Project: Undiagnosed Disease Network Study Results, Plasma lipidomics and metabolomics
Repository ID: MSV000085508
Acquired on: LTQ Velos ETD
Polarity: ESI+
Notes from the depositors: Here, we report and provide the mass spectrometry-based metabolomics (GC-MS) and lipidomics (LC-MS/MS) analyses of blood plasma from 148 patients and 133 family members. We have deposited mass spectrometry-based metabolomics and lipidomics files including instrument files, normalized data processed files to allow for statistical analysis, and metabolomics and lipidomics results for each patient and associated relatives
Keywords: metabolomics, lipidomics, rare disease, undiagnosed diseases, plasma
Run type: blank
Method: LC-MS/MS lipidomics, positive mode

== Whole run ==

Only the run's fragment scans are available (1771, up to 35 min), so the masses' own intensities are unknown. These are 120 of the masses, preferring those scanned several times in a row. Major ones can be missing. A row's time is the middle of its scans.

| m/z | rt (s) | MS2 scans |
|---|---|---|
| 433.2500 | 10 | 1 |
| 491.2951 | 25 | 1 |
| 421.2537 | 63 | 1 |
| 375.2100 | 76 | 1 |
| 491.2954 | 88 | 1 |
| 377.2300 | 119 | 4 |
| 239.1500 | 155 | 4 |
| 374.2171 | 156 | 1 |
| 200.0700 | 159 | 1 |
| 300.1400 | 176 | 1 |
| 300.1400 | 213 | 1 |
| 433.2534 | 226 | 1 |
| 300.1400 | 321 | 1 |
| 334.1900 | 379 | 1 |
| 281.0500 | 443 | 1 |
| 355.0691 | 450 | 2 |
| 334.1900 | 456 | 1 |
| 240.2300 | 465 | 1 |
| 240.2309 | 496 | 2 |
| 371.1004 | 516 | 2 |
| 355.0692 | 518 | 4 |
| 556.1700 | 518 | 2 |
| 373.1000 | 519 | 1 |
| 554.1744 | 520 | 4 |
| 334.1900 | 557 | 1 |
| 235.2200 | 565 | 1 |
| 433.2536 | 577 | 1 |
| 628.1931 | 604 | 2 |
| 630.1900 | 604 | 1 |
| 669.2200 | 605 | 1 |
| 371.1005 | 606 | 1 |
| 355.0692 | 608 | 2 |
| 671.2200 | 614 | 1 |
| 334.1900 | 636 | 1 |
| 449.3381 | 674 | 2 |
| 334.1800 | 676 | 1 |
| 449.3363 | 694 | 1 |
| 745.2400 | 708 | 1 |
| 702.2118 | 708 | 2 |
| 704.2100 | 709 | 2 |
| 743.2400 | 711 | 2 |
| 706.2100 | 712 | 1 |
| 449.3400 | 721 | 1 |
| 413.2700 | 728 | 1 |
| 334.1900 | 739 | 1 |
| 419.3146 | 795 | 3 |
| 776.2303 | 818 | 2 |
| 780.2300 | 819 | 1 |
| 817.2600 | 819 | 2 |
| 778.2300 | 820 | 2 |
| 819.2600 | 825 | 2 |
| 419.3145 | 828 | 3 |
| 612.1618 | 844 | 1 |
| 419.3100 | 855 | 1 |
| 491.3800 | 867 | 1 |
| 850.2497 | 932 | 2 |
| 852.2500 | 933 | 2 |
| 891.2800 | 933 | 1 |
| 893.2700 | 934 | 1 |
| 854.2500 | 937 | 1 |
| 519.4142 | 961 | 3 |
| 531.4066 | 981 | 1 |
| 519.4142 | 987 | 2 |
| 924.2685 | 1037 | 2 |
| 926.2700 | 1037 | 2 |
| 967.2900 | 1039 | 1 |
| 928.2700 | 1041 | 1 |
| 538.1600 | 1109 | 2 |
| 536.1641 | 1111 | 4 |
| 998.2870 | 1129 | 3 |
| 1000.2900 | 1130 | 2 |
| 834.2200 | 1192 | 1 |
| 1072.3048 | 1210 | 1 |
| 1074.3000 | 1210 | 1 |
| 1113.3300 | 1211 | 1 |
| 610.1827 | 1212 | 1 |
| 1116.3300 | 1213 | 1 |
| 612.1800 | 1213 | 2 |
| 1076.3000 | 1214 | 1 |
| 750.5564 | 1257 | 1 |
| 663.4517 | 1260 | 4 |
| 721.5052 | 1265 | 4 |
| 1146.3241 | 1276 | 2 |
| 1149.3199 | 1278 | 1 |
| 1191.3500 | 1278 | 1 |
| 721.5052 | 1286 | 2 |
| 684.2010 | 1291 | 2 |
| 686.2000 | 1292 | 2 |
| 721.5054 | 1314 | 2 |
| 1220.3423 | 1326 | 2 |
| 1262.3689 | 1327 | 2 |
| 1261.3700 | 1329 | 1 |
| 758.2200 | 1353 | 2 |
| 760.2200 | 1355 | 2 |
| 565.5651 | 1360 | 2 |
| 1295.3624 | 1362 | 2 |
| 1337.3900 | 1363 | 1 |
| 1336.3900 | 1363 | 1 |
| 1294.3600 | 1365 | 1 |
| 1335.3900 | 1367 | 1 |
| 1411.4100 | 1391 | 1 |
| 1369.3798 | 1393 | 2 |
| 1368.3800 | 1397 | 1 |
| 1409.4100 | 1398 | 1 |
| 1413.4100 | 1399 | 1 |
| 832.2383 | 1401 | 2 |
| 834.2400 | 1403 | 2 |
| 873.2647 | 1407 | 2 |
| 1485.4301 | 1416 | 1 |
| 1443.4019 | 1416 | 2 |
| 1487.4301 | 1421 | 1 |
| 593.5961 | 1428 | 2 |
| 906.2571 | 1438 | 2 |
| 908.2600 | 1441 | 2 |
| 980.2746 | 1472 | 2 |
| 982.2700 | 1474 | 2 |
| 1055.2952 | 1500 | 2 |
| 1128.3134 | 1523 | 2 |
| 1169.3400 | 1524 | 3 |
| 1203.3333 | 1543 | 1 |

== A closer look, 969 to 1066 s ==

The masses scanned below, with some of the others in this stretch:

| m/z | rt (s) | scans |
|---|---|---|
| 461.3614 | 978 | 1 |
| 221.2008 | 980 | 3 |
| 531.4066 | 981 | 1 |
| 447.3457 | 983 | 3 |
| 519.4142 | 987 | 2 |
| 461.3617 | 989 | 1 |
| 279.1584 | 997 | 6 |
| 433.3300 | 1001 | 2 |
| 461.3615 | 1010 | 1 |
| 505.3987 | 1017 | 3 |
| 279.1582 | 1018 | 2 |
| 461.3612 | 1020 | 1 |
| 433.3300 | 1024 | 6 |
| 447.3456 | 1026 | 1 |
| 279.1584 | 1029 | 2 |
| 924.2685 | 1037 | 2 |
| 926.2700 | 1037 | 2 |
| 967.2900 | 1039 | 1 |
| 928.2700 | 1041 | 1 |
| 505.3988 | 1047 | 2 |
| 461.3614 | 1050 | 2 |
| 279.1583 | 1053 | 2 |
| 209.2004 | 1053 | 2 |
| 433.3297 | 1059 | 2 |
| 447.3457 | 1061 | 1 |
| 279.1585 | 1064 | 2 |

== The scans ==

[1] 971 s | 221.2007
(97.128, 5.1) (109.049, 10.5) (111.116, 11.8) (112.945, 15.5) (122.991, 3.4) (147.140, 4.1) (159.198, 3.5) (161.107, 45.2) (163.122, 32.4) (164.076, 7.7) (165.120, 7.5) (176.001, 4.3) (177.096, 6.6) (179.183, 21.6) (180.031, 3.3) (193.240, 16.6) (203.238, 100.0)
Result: Fragments with one fitting formula: 163.122 C10H15N2+, 111.116 C8H15+.

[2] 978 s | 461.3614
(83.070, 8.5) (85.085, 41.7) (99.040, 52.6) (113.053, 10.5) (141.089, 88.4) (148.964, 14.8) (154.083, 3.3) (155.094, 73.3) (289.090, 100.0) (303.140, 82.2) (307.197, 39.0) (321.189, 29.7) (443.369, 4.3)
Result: Ion formula probably C29H49O4+. This scan alone may not settle the call. Some main peaks are unassigned, so the spectrum may be mixed.

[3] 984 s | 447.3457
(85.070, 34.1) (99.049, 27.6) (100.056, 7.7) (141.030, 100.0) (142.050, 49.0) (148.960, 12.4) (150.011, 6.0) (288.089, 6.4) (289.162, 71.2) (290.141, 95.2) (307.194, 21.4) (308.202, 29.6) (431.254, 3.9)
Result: Ion formula probably C28H47O4+. This scan alone may not settle the call. Some main peaks are unassigned, so the spectrum may be mixed.

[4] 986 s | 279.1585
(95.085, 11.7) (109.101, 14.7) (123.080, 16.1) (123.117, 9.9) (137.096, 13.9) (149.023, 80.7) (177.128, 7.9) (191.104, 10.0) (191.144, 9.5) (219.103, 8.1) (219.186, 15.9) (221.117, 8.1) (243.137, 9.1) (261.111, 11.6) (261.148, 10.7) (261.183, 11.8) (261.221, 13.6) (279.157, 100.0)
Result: Precursor loses H2O to 261.148, 2 H2O to 243.137. Assigned ions: 149.023 C8H5O3+, 123.080 C8H11O+. C16H23O4+; most likely C16H22O4 as [M+H]+. No structure assigned. Likely class: Benzene and substituted derivatives.
Ranked candidates for C16H22O4 [M+H]+:
  Dibutyl phthalate, CCCCOC(=O)c1ccccc1C(=O)OCCCC 0.16
  Octyl hydrogen phthalate, CCCCCCCCOC(=O)c1ccccc1C(=O)O 0.06
  MEHP, CCCCC(CC)COC(=O)c1ccccc1C(=O)O 0.05
  other 0.73

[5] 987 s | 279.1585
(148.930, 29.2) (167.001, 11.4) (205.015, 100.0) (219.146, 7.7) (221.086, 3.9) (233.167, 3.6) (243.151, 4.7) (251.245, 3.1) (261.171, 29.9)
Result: The ion is C16H23O4+. This scan alone may not settle the call. Some main peaks are unassigned, so the spectrum may be mixed.

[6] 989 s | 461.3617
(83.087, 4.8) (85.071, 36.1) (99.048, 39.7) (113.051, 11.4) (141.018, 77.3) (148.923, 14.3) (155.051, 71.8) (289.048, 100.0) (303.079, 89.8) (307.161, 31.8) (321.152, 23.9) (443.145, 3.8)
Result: Ion formula probably C29H49O4+. This scan alone may not settle the call. Some main peaks are unassigned, so the spectrum may be mixed.

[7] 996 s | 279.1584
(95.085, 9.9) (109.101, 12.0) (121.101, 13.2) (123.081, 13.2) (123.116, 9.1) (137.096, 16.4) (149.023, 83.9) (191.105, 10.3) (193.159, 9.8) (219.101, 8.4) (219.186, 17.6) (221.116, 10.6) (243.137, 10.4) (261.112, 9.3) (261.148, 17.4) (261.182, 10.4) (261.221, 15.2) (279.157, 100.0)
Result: Precursor loses H2O to 261.148, 2 H2O to 243.137, C3H2O3 to 193.159. Peaks explained: 261.148 C16H21O3+, 149.023 C8H5O3+, 137.096 C9H13O+. C16H23O4+; most likely C16H22O4 as [M+H]+. No structure assigned.

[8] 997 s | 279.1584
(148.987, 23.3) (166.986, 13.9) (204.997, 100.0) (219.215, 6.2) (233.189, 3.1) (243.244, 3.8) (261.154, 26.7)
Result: The ion is C16H23O4+. This scan alone may not settle the call. Some main peaks are unassigned, so the spectrum may be mixed.

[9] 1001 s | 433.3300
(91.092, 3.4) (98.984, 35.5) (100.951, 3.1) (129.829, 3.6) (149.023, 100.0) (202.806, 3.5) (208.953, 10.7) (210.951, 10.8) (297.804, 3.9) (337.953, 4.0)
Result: Ion formula probably C27H45O4+.
Ranked candidates for C27H44O4 [M+H]+:
  2-O-decyl 1-O-nonyl benzene-1,2-dicarboxylate, CCCCCCCCCCOC(=O)c1ccccc1C(=O)OCCCCCCCCC 0.16
  other 0.84

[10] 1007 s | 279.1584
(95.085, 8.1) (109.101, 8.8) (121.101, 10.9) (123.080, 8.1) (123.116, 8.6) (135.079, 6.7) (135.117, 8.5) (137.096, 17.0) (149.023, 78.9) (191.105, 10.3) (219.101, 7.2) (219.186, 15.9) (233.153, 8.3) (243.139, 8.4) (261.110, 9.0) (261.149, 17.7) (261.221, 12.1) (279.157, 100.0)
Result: Precursor loses H2O to 261.149, 2 H2O to 243.139, CH2O2 to 233.153. Assigned ions: 261.149 C16H21O3+, 149.023 C8H5O3+, 137.096 C9H13O+, 121.101 C9H13+. C16H23O4+; most likely C16H22O4 as [M+H]+. No structure assigned.
Ranked candidates for C16H22O4 [M+H]+:
  Dibutyl phthalate, CCCCOC(=O)c1ccccc1C(=O)OCCCC 0.16
  Octyl hydrogen phthalate, CCCCCCCCOC(=O)c1ccccc1C(=O)O 0.05
  bis(prop-1-ynyl) decanedioate, CC#COC(=O)CCCCCCCCC(=O)OC#CC 0.03
  other 0.76

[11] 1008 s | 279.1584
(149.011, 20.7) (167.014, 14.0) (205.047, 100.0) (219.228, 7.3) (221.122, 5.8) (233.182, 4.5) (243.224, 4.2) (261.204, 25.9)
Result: The ion is C16H23O4+. This scan alone may not settle the call. Some main peaks are unassigned, so the spectrum may be mixed.

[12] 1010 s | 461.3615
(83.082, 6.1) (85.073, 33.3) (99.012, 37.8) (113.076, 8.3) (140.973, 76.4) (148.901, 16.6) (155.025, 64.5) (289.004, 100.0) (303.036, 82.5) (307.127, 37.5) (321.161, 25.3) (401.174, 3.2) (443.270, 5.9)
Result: The ion is C29H49O4+. This scan alone may not settle the call. Some main peaks are unassigned, so the spectrum may be mixed.

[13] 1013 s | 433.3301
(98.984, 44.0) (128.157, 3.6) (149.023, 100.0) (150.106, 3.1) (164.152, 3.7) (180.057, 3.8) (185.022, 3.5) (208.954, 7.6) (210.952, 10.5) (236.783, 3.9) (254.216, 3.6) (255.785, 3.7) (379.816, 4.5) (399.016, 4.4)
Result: Ion formula probably C27H45O4+.
Ranked candidates for C27H44O4 [M+H]+:
  2-O-decyl 1-O-nonyl benzene-1,2-dicarboxylate, CCCCCCCCCCOC(=O)c1ccccc1C(=O)OCCCCCCCCC 0.16
  other 0.84

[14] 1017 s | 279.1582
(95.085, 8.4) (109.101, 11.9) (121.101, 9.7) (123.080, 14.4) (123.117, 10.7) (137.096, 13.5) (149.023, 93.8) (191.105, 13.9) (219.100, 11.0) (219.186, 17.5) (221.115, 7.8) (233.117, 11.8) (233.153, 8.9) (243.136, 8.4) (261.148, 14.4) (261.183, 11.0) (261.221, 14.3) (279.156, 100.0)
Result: Precursor loses H2O to 261.148, C2H6O to 233.117. Fragment formulas: 261.148 C16H21O3+, 149.023 C8H5O3+, 123.080 C8H11O+. C16H23O4+; most likely C16H22O4 as [M+H]+. No structure assigned.
Ranked candidates for C16H22O4 [M+H]+:
  Dibutyl phthalate, CCCCOC(=O)c1ccccc1C(=O)OCCCC 0.16
  Octyl hydrogen phthalate, CCCCCCCCOC(=O)c1ccccc1C(=O)O 0.04
  other 0.80

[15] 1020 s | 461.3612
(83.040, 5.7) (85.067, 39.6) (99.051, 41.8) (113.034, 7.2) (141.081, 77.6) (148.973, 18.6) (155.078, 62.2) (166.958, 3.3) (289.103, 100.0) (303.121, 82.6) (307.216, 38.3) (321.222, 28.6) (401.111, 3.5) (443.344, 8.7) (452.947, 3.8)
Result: Ion formula probably C29H49O4+. This scan alone may not settle the call. Some main peaks are unassigned, so the spectrum may be mixed.

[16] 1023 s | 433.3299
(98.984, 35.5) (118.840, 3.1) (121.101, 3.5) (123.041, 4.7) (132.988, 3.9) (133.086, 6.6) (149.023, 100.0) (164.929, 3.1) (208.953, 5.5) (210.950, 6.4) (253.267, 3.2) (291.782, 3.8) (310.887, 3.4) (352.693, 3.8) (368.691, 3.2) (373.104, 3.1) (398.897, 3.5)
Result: Ion formula probably C27H45O4+.
Ranked candidates for C27H44O4 [M+H]+:
  2-O-decyl 1-O-nonyl benzene-1,2-dicarboxylate, CCCCCCCCCCOC(=O)c1ccccc1C(=O)OCCCCCCCCC 0.16
  other 0.84

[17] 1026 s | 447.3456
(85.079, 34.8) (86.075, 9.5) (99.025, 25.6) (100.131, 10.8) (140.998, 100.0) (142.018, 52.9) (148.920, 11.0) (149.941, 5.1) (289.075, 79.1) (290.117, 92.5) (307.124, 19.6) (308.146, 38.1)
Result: Ion formula probably C28H47O4+. This scan alone may not settle the call. Some main peaks are unassigned, so the spectrum may be mixed.

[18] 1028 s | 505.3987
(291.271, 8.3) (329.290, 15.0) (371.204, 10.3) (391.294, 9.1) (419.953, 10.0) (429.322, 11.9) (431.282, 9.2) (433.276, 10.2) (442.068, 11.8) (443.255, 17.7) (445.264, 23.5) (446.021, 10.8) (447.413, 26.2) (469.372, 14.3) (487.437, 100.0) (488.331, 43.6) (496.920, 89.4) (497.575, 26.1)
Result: Ion formula probably C30H53N2O4+. This scan alone may not settle the call. Some main peaks are unassigned, so the spectrum may be mixed.

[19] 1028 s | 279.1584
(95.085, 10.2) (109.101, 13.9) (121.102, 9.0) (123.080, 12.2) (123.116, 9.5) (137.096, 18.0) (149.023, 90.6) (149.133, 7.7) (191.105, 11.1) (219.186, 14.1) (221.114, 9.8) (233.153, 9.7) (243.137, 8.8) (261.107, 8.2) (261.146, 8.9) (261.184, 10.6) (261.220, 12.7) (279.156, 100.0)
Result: Precursor loses CH2O2 to 233.153. Assigned ions: 149.023 C8H5O3+, 137.096 C9H13O+. C16H23O4+; most likely C16H22O4 as [M+H]+. No structure assigned.
Ranked candidates for C16H22O4 [M+H]+:
  Dibutyl phthalate, CCCCOC(=O)c1ccccc1C(=O)OCCCC 0.16
  Octyl hydrogen phthalate, CCCCCCCCOC(=O)c1ccccc1C(=O)O 0.06
  Dibutyl terephthalate, CCCCOC(=O)c1ccc(C(=O)OCCCC)cc1 0.03
  other 0.75

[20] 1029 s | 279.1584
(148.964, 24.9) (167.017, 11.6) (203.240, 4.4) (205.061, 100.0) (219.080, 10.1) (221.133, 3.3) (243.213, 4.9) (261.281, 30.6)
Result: The ion is C16H23O4+. This scan alone may not settle the call. Some main peaks are unassigned, so the spectrum may be mixed.

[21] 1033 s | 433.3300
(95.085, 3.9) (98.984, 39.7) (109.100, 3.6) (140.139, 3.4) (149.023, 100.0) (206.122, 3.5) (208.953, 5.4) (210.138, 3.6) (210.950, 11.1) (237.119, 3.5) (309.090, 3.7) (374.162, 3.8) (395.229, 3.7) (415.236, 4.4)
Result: Ion formula probably C27H45O4+.
Ranked candidates for C27H44O4 [M+H]+:
  2-O-decyl 1-O-nonyl benzene-1,2-dicarboxylate, CCCCCCCCCCOC(=O)c1ccccc1C(=O)OCCCCCCCCC 0.16
  other 0.84

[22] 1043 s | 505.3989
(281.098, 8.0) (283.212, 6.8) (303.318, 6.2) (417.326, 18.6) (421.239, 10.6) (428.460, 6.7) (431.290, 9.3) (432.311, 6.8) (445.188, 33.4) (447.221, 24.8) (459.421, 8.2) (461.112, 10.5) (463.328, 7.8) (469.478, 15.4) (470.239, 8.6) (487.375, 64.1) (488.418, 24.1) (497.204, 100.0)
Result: Ion formula probably C30H53N2O4+. This scan alone may not settle the call. Some main peaks are unassigned, so the spectrum may be mixed.

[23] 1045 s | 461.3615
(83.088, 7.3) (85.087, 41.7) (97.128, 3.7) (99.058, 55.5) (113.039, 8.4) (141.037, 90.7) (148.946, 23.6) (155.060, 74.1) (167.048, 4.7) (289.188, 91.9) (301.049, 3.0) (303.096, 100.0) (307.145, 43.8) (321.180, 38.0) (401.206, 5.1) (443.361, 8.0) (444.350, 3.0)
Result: The ion is C29H49O4+. This scan alone may not settle the call. Some main peaks are unassigned, so the spectrum may be mixed.

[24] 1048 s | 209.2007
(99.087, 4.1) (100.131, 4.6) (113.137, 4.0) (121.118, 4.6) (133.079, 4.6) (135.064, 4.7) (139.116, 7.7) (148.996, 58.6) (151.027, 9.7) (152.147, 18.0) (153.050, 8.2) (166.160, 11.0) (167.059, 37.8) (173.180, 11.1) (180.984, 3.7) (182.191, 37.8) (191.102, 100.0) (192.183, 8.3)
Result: Precursor loses HCN to 182.191, 2 H2O to 173.180.

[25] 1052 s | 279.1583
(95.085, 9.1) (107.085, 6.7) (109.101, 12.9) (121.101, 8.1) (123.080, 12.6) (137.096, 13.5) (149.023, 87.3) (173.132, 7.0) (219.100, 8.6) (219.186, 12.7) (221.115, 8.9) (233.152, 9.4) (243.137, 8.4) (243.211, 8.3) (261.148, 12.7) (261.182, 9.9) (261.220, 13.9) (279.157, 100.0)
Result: Precursor loses H2O to 261.148, CH2O2 to 233.152. Fragment formulas: 261.148 C16H21O3+, 149.023 C8H5O3+, 137.096 C9H13O+, 109.101 C8H13+. C16H23O4+; most likely C16H22O4 as [M+H]+. No structure assigned.
Ranked candidates for C16H22O4 [M+H]+:
  Dibutyl phthalate, CCCCOC(=O)c1ccccc1C(=O)OCCCC 0.16
  Octyl hydrogen phthalate, CCCCCCCCOC(=O)c1ccccc1C(=O)O 0.04
  MEHP, CCCCC(CC)COC(=O)c1ccccc1C(=O)O 0.04
  other 0.76

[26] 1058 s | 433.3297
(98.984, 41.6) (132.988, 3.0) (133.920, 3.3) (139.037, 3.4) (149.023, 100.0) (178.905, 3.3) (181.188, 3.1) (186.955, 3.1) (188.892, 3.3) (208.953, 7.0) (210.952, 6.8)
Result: Ion formula probably C27H45O4+.
Ranked candidates for C27H44O4 [M+H]+:
  2-O-decyl 1-O-nonyl benzene-1,2-dicarboxylate, CCCCCCCCCCOC(=O)c1ccccc1C(=O)OCCCCCCCCC 0.16
  other 0.84

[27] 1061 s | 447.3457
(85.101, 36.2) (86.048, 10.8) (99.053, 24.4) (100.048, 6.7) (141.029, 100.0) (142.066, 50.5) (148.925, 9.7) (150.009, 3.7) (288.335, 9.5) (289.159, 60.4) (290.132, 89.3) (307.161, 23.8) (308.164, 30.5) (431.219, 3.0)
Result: Ion formula probably C28H47O4+. Some main peaks are unassigned, so the spectrum may be mixed.

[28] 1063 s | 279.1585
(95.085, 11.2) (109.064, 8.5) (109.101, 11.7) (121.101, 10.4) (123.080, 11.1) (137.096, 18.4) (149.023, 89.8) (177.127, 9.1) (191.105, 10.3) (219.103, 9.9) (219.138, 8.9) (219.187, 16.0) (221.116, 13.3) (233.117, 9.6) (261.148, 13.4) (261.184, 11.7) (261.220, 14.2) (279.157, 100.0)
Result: Precursor loses H2O to 261.148, C2H6O to 233.117. Assigned product ions: 149.023 C8H5O3+, 137.096 C9H13O+. C16H23O4+; most likely C16H22O4 as [M+H]+. No structure assigned.
Ranked candidates for C16H22O4 [M+H]+:
  Dibutyl phthalate, CCCCOC(=O)c1ccccc1C(=O)OCCCC 0.16
  MEHP, CCCCC(CC)COC(=O)c1ccccc1C(=O)O 0.06
  Octyl hydrogen phthalate, CCCCCCCCOC(=O)c1ccccc1C(=O)O 0.04
  other 0.74

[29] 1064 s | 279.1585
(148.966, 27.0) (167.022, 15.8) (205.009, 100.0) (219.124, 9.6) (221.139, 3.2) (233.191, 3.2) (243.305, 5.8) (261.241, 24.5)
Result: The ion is C16H23O4+. This scan alone may not settle the call. Some main peaks are unassigned, so the spectrum may be mixed.

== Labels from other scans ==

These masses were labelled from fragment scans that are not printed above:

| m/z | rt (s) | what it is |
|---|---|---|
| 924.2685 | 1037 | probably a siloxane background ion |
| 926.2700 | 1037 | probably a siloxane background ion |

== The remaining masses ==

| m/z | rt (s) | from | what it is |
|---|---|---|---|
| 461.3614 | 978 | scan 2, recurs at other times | tentatively C29H49O4+ (the spectrum may be mixed) (perhaps background, or a peak's tail) |
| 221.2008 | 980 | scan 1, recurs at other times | unassigned (perhaps background, or a peak's tail) |
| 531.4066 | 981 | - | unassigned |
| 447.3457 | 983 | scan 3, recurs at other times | tentatively C28H47O4+ (the spectrum may be mixed) (perhaps background, or a peak's tail) |
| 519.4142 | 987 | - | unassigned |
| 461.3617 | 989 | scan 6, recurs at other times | tentatively C29H49O4+ (the spectrum may be mixed) (perhaps background, or a peak's tail) |
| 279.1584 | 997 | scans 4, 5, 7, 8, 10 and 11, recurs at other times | probably C16H22O4 [M+H]+ (perhaps background, or a peak's tail) |
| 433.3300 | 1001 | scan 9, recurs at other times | tentatively C27H45O4+ (perhaps background, or a peak's tail) |
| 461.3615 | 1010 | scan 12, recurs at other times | probably C29H49O4+ (the spectrum may be mixed) (perhaps background, or a peak's tail) |
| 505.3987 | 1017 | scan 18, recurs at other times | tentatively C30H53N2O4+ (the spectrum may be mixed) (perhaps background, or a peak's tail) |
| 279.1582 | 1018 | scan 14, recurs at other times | probably C16H22O4 [M+H]+ (perhaps background, or a peak's tail) |
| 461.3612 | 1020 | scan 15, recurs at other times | tentatively C29H49O4+ (the spectrum may be mixed) (perhaps background, or a peak's tail) |
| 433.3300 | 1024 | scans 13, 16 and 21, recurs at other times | tentatively C27H45O4+ (perhaps background, or a peak's tail) |
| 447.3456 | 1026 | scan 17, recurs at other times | tentatively C28H47O4+ (the spectrum may be mixed) (perhaps background, or a peak's tail) |
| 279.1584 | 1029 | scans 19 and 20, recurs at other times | probably C16H22O4 [M+H]+ (perhaps background, or a peak's tail) |
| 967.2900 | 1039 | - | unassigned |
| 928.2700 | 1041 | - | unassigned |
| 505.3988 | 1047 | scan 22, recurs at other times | tentatively C30H53N2O4+ (the spectrum may be mixed) (perhaps background, or a peak's tail) |
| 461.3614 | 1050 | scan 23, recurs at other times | probably C29H49O4+ (the spectrum may be mixed) (perhaps background, or a peak's tail) |
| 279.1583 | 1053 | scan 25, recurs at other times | probably C16H22O4 [M+H]+ (perhaps background, or a peak's tail) |
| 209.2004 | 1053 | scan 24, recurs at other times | unassigned (perhaps background, or a peak's tail) |
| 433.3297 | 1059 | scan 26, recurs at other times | tentatively C27H45O4+ (perhaps background, or a peak's tail) |
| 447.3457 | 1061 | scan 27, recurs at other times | tentatively C28H47O4+ (the spectrum may be mixed) (perhaps background, or a peak's tail) |
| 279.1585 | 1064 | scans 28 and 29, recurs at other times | probably C16H22O4 [M+H]+ (perhaps background, or a peak's tail) |